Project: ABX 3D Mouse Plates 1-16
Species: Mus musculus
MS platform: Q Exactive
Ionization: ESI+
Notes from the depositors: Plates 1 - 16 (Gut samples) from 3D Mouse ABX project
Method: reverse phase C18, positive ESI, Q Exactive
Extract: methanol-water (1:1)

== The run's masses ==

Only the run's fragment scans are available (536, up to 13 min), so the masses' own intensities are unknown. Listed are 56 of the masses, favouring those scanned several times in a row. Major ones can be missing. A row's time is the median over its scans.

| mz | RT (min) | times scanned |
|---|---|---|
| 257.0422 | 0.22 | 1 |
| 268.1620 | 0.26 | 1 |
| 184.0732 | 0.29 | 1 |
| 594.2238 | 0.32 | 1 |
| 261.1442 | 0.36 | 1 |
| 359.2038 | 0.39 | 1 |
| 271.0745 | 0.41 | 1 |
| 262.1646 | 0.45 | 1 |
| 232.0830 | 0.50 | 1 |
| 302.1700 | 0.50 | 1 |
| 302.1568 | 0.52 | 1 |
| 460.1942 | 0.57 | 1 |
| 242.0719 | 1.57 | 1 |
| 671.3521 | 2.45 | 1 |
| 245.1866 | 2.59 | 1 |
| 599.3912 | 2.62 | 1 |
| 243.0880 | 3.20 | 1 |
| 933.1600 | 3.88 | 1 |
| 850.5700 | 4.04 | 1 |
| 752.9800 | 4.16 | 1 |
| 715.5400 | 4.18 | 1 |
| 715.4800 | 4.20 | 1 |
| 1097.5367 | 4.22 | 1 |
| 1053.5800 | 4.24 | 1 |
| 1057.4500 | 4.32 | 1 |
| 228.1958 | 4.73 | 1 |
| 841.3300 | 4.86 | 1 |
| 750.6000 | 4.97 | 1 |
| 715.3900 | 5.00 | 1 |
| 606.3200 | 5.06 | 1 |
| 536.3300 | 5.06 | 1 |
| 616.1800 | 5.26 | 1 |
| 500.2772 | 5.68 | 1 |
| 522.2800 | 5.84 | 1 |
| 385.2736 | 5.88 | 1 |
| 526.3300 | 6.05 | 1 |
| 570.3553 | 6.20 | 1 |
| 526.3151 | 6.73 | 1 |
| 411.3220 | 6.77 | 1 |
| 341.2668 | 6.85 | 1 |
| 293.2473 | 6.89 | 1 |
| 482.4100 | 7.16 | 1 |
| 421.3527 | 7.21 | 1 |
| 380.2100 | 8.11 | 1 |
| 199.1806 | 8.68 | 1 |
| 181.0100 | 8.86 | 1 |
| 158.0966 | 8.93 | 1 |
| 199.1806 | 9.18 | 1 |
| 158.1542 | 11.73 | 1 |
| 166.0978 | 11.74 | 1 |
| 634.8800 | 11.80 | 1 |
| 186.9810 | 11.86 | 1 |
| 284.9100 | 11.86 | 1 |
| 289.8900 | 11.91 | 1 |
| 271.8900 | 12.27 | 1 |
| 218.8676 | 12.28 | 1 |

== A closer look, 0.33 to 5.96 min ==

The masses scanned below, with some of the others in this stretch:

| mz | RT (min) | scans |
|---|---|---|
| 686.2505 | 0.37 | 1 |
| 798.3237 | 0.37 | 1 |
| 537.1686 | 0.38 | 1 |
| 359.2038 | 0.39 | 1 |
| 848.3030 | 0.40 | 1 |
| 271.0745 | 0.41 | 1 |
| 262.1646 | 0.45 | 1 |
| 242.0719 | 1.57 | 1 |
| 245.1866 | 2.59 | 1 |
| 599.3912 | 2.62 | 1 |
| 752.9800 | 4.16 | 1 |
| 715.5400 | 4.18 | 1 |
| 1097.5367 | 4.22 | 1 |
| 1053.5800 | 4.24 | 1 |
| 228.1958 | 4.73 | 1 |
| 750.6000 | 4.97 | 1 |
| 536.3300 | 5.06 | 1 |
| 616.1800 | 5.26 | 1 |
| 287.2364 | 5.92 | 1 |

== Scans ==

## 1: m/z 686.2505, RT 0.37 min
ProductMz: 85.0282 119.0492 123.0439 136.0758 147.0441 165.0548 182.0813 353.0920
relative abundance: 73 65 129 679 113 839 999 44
Best ion formula, uncertain: C26H41N5NaO15+. Another ion of the same compound would help confirm this.
Annotated peaks: 85.0282: C4H5O2+ | 119.0492: C8H7O+ | 123.0439: C7H7O2+ | 136.0758: C8H10NO+ | 147.0441: C9H7O2+ | 165.0548: C9H9O3+ | 182.0813: C9H12NO3+

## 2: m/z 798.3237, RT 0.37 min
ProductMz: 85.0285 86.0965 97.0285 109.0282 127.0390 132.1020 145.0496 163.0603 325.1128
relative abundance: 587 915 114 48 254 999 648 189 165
Best ion formula, uncertain: C30H56NO23+.
Annotated peaks: 85.0285: C4H5O2+ | 86.0965: C5H12N+ | 97.0285: C5H5O2+ | 109.0282: C6H5O2+ | 127.0390: C6H7O3+ | 132.1020: C6H14NO2+ | 145.0496: C6H9O4+ | 163.0603: C6H11O5+ | 325.1128: C12H21O10+

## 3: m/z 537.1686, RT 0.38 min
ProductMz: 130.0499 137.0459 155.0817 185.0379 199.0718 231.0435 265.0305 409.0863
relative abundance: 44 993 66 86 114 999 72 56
[2M+H]+ of C10H12N4O5, probably Inosine, O=c1nc[nH]c2c1ncn2C1OC(CO)C(O)C1O. Another ion of the same compound would help confirm this.
Annotated peaks: 130.0499: C5H8NO3+ | 137.0459: C5H5N4O+ from *n1cnc2c(=O)nc[nH]c21 | 155.0817: C7H11N2O2+ | 199.0718: C8H11N2O4+ | 265.0305: C7H9N2O9+ | 409.0863: C13H13N8O8+ (C7H12O2 lost)

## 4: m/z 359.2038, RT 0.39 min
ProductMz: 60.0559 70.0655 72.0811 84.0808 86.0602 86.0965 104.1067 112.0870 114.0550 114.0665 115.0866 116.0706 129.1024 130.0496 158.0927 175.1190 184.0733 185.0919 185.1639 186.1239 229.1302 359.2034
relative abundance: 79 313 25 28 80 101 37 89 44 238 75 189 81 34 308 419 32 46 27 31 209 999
C14H27N6O5+; most likely C14H26N6O5 as [M+H]+. No structure assigned.
Annotated peaks: 70.0655: C4H8N+ | 72.0811: C4H10N+ | 84.0808: C5H10N+ | 86.0602: C4H8NO+ | 86.0965: C5H12N+ | 104.1067: C5H14NO+ | 112.0870: C5H10N3+ | 114.0550: C5H8NO2+ | 114.0665: C4H8N3O+ | 115.0866: C5H11N2O+ | 116.0706: C5H10NO2+ | 129.1024: C6H13N2O+ | 130.0496: C5H8NO3+ | 158.0927: C6H12N3O2+ | 175.1190: C6H15N4O2+ (C8H12N2O3 lost) | 185.0919: C8H13N2O3+ (C6H14N4O2 lost) | 186.1239: C8H16N3O2+ (C6H11N3O3 lost) | 229.1302: C9H17N4O3+ (C5H10N2O2 lost) | 359.2034: C14H27N6O5+ (precursor)

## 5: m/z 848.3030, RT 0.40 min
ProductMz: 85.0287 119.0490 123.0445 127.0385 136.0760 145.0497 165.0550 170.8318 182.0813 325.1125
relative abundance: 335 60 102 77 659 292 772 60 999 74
Best ion formula, uncertain: C33H54NO24+.
Annotated peaks: 85.0287: C4H5O2+ | 119.0490: C8H7O+ | 123.0445: C7H7O2+ | 127.0385: C6H7O3+ | 136.0760: C8H10NO+ | 145.0497: C6H9O4+ | 165.0550: C9H9O3+ | 182.0813: C9H12NO3+ | 325.1125: C12H21O10+

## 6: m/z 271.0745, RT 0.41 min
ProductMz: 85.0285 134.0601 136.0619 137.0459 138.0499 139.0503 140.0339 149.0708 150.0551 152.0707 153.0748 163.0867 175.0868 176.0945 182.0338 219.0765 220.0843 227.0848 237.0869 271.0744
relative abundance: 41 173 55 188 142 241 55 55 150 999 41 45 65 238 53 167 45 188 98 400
Best ion formula, uncertain: C11H15N2O4S+.
Chance of each structure for C11H14N2O4S [M+H]+: Cc1ncc(CO)c(C2NC(C(=O)O)CS2)c1O, p=0.50 | other, p=0.50
Annotated peaks: 85.0285: C4H5O2+ (C7H10N2O2S lost) | 134.0601: C8H8NO+ (C3H7NO3S lost) | 138.0499: C8H10S+• | 139.0503: C6H7N2O2+ (C5H8O2S lost) | 140.0339: C6H6NO3+ (C5H9NOS lost) | 149.0708: C8H9N2O+ (C3H6O3S lost) | 150.0551: C8H8NO2+ (C3H7NO2S lost) | 152.0707: C8H10NO2+ (C3H5NO2S lost) | 163.0867: C9H11N2O+ (C2H4O3S lost) | 175.0868: C10H11N2O+ (CH4O3S lost) | 176.0945: C10H12N2O+• | 219.0765: C11H11N2O3+ | 227.0848: C10H15N2O2S+ (CO2 lost) | 237.0869: C11H13N2O4+ (H2S lost) | 271.0744: C11H15N2O4S+ (precursor)

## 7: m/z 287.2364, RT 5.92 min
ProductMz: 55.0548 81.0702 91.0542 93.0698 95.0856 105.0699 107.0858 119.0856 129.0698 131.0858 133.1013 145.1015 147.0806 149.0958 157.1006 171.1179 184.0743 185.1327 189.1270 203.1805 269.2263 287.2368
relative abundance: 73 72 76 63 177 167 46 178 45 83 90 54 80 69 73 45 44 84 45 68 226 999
The ion is C20H31O+.
Annotated peaks: 55.0548: C4H7+ | 81.0702: C6H9+ | 91.0542: C7H7+ (C13H24O lost) | 93.0698: C7H9+ (C13H22O lost) | 95.0856: C7H11+ (C13H20O lost) | 105.0699: C8H9+ (C12H22O lost) | 107.0858: C8H11+ (C12H20O lost) | 119.0856: C9H11+ (C11H20O lost) | 129.0698: C10H9+ (C10H22O lost) | 131.0858: C10H11+ (C10H20O lost) | 133.1013: C10H13+ (C10H18O lost) | 145.1015: C11H13+ (C9H18O lost) | 147.0806: C10H11O+ (C10H20 lost) | 149.0958: C10H13O+ (C10H18 lost) | 157.1006: C12H13+ (C8H18O lost) | 171.1179: C13H15+ (C7H16O lost) | 185.1327: C14H17+ (C6H14O lost) | 189.1270: C13H17O+ (C7H14 lost) | 203.1805: C15H23+ (C5H8O lost) | 269.2263: C20H29+ (H2O lost) | 287.2368: C20H31O+ (precursor)

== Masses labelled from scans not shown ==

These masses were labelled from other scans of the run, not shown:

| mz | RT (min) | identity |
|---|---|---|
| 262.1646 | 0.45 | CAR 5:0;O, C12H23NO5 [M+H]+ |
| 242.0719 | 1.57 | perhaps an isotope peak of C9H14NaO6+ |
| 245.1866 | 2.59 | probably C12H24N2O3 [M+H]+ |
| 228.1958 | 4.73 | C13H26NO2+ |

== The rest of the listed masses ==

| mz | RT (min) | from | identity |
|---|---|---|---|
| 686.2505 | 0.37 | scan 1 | tentatively C26H41N5NaO15+ |
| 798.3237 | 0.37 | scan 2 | tentatively C30H56NO23+ |
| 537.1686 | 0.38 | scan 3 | likely Inosine, C10H12N4O5 [2M+H]+ |
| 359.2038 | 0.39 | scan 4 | probably C14H26N6O5 [M+H]+ |
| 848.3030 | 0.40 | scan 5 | tentatively C33H54NO24+ |
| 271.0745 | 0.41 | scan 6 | tentatively C11H15N2O4S+ |
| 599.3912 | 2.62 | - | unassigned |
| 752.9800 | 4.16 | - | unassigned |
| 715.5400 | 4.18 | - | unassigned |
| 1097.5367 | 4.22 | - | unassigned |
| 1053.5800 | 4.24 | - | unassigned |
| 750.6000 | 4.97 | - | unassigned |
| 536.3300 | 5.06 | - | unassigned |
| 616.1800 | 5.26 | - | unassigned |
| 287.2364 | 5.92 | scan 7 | C20H31O+ |